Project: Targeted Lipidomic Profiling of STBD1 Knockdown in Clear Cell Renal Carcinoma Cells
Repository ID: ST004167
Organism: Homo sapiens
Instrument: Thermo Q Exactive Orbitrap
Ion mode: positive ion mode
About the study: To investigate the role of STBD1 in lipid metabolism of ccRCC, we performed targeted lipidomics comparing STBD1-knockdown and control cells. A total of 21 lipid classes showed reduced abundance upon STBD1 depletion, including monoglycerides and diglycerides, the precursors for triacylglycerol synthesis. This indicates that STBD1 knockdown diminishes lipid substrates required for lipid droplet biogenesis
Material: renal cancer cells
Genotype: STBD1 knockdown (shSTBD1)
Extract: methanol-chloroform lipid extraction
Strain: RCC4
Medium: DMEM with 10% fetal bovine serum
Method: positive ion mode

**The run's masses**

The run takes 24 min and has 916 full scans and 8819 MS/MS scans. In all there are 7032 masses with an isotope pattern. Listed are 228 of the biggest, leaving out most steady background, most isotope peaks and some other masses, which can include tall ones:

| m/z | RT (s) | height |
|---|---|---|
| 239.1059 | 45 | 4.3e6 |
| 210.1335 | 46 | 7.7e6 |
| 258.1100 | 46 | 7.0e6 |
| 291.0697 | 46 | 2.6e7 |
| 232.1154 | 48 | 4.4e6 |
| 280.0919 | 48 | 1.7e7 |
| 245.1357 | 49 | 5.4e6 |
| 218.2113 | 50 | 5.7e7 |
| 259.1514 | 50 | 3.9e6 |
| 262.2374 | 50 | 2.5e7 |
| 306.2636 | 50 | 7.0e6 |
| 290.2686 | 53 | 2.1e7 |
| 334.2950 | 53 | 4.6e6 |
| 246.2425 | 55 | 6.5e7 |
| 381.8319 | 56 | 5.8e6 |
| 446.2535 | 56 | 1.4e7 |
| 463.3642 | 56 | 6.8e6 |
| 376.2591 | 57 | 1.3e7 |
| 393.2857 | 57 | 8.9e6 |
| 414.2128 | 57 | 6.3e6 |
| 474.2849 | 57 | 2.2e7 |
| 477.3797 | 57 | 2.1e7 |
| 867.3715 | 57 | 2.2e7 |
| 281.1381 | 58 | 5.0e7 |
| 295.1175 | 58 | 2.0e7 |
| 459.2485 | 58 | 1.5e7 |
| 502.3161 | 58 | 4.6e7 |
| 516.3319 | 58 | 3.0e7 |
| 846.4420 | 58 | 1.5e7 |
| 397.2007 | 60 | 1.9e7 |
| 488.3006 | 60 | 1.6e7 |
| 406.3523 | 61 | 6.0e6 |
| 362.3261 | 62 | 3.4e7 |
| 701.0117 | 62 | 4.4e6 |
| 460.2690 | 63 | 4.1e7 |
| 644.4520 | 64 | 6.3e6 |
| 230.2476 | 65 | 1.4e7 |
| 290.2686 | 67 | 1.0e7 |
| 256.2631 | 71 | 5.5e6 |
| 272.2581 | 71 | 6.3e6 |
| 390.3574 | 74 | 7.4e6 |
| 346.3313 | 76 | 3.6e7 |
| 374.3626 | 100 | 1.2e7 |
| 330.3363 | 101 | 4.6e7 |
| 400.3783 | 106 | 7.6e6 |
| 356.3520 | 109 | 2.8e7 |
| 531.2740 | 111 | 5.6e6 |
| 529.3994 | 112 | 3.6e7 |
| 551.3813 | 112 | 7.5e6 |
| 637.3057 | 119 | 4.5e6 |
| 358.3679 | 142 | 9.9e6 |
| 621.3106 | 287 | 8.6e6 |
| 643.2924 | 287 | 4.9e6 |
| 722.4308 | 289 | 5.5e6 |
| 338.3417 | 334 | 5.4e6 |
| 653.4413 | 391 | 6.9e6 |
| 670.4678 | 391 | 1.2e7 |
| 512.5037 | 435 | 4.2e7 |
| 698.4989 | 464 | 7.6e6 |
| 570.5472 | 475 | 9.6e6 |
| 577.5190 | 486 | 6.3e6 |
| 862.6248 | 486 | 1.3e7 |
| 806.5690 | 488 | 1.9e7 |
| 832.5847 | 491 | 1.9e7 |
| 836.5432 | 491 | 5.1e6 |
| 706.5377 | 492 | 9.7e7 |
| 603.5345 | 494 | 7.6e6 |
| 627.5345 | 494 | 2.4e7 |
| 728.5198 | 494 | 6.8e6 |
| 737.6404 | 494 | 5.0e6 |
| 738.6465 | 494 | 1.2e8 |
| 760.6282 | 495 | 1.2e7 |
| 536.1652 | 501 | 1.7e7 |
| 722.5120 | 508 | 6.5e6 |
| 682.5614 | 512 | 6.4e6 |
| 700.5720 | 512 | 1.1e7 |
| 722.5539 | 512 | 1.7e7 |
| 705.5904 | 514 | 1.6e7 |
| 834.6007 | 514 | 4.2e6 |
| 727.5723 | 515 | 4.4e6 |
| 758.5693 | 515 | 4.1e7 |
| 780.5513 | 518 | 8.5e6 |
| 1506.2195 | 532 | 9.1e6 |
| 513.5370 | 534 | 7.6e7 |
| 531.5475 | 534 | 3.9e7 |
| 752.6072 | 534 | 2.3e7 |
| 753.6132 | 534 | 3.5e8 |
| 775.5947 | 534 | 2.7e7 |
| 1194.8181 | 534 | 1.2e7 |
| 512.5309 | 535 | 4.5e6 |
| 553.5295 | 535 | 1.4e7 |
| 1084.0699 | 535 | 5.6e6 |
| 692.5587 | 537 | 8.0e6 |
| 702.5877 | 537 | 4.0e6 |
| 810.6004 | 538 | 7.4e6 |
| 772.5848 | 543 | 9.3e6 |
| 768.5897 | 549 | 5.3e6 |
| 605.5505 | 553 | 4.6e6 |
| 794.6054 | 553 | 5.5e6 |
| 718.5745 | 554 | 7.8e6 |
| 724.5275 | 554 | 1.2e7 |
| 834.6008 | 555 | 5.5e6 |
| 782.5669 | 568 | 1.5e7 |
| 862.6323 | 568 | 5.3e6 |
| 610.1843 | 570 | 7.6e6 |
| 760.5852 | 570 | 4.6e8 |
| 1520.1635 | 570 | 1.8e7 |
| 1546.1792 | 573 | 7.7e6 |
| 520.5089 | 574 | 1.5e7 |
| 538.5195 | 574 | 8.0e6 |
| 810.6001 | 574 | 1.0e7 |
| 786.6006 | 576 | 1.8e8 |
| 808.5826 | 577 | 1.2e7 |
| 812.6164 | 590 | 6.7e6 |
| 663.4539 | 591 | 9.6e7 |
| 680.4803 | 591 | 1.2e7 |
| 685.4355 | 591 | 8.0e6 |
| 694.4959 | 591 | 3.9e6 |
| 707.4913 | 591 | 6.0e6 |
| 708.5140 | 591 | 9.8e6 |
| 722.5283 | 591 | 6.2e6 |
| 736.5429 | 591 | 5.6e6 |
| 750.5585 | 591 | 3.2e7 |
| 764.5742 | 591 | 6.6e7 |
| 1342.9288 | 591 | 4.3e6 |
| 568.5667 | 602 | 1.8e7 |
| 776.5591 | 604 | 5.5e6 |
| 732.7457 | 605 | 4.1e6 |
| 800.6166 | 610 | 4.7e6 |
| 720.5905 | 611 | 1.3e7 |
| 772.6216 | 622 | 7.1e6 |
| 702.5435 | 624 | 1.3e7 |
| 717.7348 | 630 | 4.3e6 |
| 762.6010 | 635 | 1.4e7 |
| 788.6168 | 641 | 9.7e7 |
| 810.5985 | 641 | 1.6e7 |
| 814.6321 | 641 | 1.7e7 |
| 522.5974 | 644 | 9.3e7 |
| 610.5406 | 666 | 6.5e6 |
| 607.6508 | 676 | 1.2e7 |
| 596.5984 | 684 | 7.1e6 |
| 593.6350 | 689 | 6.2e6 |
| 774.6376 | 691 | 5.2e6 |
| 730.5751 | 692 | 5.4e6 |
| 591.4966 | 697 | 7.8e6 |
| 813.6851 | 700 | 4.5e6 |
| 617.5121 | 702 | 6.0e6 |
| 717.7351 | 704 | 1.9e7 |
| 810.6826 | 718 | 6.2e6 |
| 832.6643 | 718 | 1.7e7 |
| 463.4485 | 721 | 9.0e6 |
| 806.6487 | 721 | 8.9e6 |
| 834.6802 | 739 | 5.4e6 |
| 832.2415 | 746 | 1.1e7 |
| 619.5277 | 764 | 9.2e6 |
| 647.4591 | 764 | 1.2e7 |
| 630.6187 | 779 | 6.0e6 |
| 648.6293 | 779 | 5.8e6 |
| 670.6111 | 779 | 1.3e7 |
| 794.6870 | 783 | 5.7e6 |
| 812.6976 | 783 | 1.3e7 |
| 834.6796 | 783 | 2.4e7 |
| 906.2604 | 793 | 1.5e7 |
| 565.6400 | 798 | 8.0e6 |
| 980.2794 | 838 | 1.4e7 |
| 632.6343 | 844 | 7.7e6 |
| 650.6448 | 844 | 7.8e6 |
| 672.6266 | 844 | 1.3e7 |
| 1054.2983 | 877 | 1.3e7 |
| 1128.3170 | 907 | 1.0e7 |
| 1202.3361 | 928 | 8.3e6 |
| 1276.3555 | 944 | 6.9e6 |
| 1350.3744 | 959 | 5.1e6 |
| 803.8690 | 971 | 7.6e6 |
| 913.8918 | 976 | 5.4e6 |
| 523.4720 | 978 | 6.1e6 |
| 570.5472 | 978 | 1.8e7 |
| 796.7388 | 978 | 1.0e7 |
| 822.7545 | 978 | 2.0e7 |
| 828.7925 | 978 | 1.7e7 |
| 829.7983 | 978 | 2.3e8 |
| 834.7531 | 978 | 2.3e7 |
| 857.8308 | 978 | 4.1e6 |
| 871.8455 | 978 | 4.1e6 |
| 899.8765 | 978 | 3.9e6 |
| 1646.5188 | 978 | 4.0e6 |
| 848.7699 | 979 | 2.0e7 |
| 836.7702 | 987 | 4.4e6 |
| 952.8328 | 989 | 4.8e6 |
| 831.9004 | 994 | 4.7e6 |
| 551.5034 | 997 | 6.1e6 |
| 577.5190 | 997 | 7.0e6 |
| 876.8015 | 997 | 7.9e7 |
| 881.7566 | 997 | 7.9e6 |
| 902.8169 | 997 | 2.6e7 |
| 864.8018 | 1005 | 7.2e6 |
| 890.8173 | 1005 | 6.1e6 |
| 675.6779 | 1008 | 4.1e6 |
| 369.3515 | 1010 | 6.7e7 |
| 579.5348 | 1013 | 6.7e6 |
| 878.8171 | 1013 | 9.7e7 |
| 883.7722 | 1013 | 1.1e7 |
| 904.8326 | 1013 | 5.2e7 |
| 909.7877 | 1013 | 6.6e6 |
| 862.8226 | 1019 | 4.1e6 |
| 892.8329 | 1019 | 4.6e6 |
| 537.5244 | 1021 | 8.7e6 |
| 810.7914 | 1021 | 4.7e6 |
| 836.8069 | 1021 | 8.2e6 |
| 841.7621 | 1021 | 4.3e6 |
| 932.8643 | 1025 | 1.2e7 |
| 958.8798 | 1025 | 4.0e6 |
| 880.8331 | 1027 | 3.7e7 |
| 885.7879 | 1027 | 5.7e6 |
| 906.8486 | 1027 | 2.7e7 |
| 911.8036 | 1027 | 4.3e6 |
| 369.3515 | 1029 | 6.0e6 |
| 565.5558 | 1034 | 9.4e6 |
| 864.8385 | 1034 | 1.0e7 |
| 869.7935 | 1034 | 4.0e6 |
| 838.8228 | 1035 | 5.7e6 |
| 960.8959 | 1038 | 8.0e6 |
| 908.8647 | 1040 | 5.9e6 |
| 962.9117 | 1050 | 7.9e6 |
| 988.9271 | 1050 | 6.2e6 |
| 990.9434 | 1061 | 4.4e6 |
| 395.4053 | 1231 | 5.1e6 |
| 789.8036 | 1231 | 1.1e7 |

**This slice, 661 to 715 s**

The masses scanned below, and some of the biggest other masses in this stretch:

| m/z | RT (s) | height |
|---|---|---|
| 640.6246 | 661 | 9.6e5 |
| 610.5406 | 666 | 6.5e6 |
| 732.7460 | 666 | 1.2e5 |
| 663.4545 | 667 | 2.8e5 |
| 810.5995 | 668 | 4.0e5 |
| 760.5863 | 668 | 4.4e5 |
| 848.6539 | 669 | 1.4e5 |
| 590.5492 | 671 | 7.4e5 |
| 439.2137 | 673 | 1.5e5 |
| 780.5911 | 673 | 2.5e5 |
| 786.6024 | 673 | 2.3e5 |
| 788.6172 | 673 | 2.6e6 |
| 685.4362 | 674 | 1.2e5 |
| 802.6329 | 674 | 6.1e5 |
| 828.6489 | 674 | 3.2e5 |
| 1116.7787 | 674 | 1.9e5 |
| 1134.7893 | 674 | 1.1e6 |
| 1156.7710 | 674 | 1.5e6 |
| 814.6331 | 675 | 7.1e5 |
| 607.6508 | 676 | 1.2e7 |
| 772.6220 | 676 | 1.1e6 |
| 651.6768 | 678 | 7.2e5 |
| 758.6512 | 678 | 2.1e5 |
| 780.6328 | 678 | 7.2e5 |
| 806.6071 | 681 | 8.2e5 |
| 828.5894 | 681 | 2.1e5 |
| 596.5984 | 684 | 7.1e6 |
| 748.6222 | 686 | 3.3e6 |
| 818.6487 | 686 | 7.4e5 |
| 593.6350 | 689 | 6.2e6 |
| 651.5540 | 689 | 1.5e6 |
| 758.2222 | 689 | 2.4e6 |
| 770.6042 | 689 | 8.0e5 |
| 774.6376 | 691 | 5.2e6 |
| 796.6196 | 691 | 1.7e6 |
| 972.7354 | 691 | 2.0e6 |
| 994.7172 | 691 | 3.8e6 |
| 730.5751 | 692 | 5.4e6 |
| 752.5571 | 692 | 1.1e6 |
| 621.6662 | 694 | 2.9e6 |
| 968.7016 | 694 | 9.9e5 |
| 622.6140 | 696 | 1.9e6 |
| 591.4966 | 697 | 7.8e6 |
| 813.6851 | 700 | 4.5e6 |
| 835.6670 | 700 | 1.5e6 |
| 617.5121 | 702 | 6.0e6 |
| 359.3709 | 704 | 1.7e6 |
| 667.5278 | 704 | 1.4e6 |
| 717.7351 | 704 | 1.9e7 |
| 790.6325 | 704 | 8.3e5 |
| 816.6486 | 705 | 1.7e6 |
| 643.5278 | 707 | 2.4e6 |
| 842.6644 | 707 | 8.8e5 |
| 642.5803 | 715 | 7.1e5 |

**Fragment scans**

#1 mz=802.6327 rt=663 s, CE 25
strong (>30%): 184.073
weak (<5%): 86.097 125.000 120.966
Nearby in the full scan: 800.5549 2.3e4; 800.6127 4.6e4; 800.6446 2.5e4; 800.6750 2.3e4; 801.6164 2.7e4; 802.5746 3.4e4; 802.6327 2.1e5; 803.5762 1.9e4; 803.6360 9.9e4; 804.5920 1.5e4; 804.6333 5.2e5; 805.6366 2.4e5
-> Lipid: PC 37:1 (C45H88NO8P, [M+H]+). Sum composition; the individual chains are not resolved.
Fragment ions: 184.073 C5H15NO4P+; 86.097 C5H12N+

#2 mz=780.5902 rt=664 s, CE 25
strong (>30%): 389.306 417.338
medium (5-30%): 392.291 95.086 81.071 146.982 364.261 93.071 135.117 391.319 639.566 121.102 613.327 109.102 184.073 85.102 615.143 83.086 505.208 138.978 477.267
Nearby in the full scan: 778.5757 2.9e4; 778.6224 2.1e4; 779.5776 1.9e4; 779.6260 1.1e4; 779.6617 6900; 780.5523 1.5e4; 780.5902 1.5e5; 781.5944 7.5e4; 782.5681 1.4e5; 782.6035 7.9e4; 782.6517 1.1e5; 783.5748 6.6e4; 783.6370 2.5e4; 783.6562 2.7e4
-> Ion formula C45H83NO7P+; adduct and structure open.
Fragment ions: 417.338 C27H45O3+; 389.306 C25H41O3+; 184.073 C5H15NO4P+; 135.117 C10H15+; 121.102 C9H13+; 109.102 C8H13+; 95.086 C7H11+; 93.071 C7H9+; 85.102 C6H13+; 83.086 C6H11+; 81.071 C6H9+

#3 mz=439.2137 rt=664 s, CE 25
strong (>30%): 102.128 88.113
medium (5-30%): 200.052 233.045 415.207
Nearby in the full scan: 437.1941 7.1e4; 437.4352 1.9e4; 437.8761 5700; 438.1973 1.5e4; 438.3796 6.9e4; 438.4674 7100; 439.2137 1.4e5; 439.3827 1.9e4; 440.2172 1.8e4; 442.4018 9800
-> Fragments with one fitting formula: 102.128 C6H16N+, 88.113 C5H14N+.

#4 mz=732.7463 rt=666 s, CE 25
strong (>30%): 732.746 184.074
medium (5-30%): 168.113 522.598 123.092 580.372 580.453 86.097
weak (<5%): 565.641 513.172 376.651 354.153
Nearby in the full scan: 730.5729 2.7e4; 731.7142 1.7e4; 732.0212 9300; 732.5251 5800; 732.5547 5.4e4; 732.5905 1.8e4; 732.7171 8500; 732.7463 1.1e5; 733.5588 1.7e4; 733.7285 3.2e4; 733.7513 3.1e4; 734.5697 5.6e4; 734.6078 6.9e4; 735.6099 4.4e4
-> Fragments with one fitting formula: 123.092 C7H11N2+, 86.097 C5H12N+.

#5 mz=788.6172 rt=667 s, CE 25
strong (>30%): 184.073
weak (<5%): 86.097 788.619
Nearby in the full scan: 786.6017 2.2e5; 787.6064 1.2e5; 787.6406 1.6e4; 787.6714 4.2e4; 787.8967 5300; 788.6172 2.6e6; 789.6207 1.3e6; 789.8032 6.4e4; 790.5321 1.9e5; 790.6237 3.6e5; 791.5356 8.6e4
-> C44H87NO8P+; most likely C44H86NO8P as [M+H]+. No structure assigned.
Fragment ions: 788.619 precursor; 184.073 C5H15NO4P+; 86.097 C5H12N+

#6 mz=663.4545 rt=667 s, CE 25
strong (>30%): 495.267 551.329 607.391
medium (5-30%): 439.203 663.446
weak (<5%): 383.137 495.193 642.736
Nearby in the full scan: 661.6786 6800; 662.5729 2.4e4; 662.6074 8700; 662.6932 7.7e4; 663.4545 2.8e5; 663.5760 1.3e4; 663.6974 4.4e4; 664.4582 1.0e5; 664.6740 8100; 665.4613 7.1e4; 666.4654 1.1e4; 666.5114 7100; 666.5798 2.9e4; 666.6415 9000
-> Level 2: Tris(2,4-di-tert-butylphenyl)phosphate | C42H63O4P | [M+H]+ | CC(C)(C)c1ccc(OP(=O)(Oc2ccc(C(C)(C)C)cc2C(C)(C)C)Oc2ccc(C(C)(C)C)cc2C(C)(C)C)c(C(C)(C)C)c1.
Fragment ions: 495.267 C30H40O4P+ (loss of C12H24)

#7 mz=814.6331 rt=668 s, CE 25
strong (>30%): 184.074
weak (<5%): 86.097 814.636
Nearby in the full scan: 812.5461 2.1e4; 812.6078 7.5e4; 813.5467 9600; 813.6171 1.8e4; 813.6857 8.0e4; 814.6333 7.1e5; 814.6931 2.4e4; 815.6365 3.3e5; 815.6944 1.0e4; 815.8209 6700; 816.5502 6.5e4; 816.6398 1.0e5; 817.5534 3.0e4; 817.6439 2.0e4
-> C46H89NO8P+; most likely C46H88NO8P as [M+H]+. No structure assigned. Likely class: Glycerophospholipids.
Fragment ions: 814.636 precursor; 184.074 C5H15NO4P+

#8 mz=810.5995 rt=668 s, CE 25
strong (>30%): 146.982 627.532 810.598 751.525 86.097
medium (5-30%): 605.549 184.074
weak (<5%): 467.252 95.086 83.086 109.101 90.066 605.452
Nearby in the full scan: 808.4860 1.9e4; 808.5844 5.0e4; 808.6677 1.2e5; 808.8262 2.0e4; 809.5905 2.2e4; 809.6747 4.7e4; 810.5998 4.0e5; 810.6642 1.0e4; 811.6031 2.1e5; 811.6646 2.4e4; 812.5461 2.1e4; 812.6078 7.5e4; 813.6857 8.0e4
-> Lipid PC 36:1 (C44H86NO8P, [M+Na]+); chains and positions are not fixed. This ion alone may not settle the call.
Fragment ions: 810.598 precursor; 605.549 C37H74NaO4+; 146.982 C2H5NaO4P+; 86.097 C5H12N+

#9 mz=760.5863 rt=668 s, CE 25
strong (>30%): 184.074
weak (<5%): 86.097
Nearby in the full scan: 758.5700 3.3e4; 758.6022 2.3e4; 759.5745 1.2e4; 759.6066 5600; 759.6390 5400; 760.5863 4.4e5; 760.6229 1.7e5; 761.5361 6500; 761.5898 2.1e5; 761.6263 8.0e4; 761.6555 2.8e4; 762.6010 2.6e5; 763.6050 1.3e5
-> C42H83NO8P+; most likely C42H82NO8P as [M+H]+. No structure assigned.
Fragment ions: 184.074 C5H15NO4P+

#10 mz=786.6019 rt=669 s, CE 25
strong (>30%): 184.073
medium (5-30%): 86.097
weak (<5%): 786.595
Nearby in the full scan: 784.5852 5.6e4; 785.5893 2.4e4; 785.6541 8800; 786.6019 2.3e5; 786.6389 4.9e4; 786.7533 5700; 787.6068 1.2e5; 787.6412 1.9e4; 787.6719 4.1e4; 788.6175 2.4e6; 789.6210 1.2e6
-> Ion formula C44H85NO8P+; adduct and structure open.
Fragment ions: 184.073 C5H15NO4P+; 86.097 C5H12N+

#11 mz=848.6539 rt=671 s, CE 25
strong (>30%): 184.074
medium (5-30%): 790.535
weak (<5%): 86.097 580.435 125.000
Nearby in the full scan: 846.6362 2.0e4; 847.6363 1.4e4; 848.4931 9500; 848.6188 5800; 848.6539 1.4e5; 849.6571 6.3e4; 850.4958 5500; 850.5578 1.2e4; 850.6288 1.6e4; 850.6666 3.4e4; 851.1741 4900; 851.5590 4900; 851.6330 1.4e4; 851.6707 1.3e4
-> [M+H]+ of PC O-42:6, C50H90NO7P (rule-based lipid annotation). Sum composition; the individual chains are not resolved.
Fragment ions: 184.074 C5H15NO4P+; 86.097 C5H12N+

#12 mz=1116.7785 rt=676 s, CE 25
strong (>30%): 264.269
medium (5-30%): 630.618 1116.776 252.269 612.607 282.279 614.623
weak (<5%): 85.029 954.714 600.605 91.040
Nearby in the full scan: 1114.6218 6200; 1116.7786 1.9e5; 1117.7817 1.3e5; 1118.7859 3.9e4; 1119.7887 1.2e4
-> Tentative composition C60H110NO17+.

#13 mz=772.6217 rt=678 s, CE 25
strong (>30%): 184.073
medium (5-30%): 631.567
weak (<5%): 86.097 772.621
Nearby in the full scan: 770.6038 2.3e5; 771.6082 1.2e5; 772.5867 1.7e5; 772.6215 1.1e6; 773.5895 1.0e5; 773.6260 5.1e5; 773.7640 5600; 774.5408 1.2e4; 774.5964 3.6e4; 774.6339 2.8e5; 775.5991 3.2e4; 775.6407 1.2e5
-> Lipid: PC O-36:2 (C44H86NO7P, [M+H]+). Only the total of carbons and double bonds is known.
Fragment ions: 772.621 precursor; 184.073 C5H15NO4P+; 86.097 C5H12N+

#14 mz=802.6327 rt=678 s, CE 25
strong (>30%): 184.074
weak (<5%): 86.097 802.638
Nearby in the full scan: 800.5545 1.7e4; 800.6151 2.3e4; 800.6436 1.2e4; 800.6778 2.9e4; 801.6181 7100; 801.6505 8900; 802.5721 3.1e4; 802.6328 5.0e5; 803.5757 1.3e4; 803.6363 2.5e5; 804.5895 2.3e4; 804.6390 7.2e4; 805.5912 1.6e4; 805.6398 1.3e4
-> Lipid PC 37:1 (C45H88NO8P, [M+H]+); chains and positions are not fixed.
Fragment ions: 802.638 precursor; 184.074 C5H15NO4P+; 86.097 C5H12N+

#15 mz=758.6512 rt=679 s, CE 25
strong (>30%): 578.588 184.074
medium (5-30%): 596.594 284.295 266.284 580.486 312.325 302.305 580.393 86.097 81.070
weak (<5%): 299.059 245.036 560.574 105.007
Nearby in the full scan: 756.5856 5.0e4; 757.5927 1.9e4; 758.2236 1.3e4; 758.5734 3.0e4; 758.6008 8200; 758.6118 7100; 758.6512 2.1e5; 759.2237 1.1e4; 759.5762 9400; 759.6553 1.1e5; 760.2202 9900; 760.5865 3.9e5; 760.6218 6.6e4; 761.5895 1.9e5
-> Fragments with one fitting formula: 86.097 C5H12N+, 81.070 C6H9+.

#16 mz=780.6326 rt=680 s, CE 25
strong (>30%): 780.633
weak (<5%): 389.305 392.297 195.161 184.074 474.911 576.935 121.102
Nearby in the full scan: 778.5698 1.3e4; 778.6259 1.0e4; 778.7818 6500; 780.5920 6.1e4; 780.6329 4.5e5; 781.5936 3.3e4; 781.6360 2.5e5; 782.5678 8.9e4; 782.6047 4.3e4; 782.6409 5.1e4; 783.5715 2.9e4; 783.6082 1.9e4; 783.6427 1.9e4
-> Likely the lipid HexCer 38:0;O2 (C44H87NO8, [M+Na]+). This ion alone may not settle the call.
Fragment ions: 780.633 precursor; 392.297 C27H38NO+; 389.305 C23H42NaO3+; 121.102 C9H13+

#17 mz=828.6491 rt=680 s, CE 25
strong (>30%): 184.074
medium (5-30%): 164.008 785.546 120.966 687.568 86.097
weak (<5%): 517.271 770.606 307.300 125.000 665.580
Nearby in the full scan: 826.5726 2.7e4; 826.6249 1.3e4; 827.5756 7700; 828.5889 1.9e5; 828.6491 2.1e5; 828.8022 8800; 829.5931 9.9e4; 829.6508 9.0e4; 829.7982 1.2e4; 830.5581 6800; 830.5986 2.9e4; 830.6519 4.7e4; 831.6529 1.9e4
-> Ion formula C47H91NO8P+; adduct and structure open.
Fragment ions: 184.074 C5H15NO4P+; 86.097 C5H12N+

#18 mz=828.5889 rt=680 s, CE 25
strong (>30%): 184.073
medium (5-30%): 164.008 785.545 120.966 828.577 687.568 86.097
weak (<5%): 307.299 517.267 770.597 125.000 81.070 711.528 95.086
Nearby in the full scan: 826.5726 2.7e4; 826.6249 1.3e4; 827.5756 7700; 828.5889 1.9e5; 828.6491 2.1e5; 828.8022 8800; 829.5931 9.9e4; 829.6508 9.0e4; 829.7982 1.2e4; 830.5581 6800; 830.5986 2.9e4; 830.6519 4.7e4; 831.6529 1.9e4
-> Ion formula C47H84NNaO7P+; adduct and structure open. This ion alone may not settle the call.
Fragment ions: 164.008 C2H8NNaO4P+; 86.097 C5H12N+

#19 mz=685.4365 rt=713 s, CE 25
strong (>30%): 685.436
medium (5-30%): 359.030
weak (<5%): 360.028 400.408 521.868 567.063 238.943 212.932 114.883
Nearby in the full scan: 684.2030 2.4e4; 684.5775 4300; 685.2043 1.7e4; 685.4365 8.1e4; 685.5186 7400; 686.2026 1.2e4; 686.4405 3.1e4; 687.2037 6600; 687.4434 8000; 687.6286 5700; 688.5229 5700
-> Ion formula C42H63NaO4P+; adduct and structure open. This ion alone may not settle the call.

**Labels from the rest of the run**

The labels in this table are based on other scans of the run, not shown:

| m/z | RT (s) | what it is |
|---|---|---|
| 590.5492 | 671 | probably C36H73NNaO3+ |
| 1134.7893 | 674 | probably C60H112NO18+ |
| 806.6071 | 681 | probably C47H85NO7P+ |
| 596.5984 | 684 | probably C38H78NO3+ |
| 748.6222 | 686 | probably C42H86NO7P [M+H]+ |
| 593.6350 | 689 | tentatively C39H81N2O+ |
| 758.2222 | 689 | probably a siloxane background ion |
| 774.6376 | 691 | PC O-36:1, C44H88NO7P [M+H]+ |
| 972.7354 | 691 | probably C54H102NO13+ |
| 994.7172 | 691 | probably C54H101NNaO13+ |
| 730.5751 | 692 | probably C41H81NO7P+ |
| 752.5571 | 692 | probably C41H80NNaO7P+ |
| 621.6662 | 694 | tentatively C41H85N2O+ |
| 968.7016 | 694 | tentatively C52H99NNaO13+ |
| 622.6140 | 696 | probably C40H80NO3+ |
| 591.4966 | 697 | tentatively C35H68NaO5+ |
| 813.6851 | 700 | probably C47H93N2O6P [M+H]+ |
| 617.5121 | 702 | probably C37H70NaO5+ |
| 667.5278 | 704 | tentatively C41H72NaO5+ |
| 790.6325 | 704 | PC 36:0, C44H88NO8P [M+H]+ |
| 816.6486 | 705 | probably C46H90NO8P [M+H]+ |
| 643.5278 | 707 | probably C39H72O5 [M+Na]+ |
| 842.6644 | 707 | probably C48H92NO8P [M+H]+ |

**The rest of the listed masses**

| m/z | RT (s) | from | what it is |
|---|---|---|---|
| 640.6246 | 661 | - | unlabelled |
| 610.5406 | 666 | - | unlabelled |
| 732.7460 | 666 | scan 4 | unlabelled |
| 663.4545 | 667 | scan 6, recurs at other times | putatively Tris(2,4-di-tert-butylphenyl)phosphate, C42H63O4P [M+H]+, usually a lab contaminant (perhaps background, or a peak's tail) |
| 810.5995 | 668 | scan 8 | likely PC 36:1, C44H86NO8P [M+Na]+ |
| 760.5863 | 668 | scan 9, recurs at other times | probably C42H82NO8P [M+H]+ (perhaps background, or a peak's tail) |
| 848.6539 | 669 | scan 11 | PC O-42:6, C50H90NO7P [M+H]+ |
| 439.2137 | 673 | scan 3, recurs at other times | unlabelled (perhaps background, or a peak's tail) |
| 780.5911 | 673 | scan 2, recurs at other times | C45H83NO7P+ (perhaps background, or a peak's tail) |
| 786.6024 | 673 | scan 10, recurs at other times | C44H85NO8P+ (perhaps background, or a peak's tail) |
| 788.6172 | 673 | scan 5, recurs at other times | probably C44H86NO8P [M+H]+ (perhaps background, or a peak's tail) |
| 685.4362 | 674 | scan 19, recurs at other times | probably C42H63NaO4P+ (perhaps background, or a peak's tail) |
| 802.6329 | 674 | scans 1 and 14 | PC 37:1, C45H88NO8P [M+H]+ |
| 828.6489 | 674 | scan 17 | C47H91NO8P+ |
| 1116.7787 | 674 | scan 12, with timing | probably [M+H-H2O]+ of the molecule that gives 1134.7893 (C60H111NO18) |
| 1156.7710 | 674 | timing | probably [M+Na]+ of the molecule that gives 1134.7893 (C60H111NO18) |
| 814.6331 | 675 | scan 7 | probably C46H88NO8P [M+H]+ |
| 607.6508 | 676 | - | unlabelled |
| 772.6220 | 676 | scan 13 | PC O-36:2, C44H86NO7P [M+H]+ |
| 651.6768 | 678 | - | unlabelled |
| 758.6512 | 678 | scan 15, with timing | probably [M+H]+ of the molecule that gives 780.6328 (likely HexCer 38:0;O2) |
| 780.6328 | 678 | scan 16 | likely HexCer 38:0;O2, C44H87NO8 [M+Na]+ |
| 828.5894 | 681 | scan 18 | probably C47H84NNaO7P+ |
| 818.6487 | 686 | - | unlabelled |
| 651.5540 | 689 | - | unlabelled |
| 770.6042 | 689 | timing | probably [M+Na]+ of the molecule that gives 748.6222 (C42H86NO7P) |
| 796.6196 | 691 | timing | probably [M+Na]+ of the molecule that gives 774.6376 (PC O-36:1) |
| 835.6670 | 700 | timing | probably [M+Na]+ of the molecule that gives 813.6851 (C47H93N2O6P) |
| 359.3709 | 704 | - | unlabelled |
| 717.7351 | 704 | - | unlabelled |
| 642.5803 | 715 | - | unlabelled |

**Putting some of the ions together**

- At 674 s, 3 masses probably come from one molecule, C60H111NO18: 1134.7893 [M+H]+, 1156.7710 [M+Na]+ and 1116.7787 [M+H-H2O]+.
- At 678 s, 2 masses probably come from one molecule, likely HexCer 38:0;O2 (C44H87NO8): 780.6328 [M+Na]+ and 758.6512 [M+H]+.
- At 686 s, 2 masses probably come from one molecule, C42H86NO7P: 748.6222 [M+H]+ and 770.6042 [M+Na]+.
- At 691 s, 2 masses probably come from one molecule, PC O-36:1 (C44H88NO7P): 774.6376 [M+H]+ and 796.6196 [M+Na]+.
- At 700 s, 2 masses probably come from one molecule, C47H93N2O6P: 813.6851 [M+H]+ and 835.6670 [M+Na]+.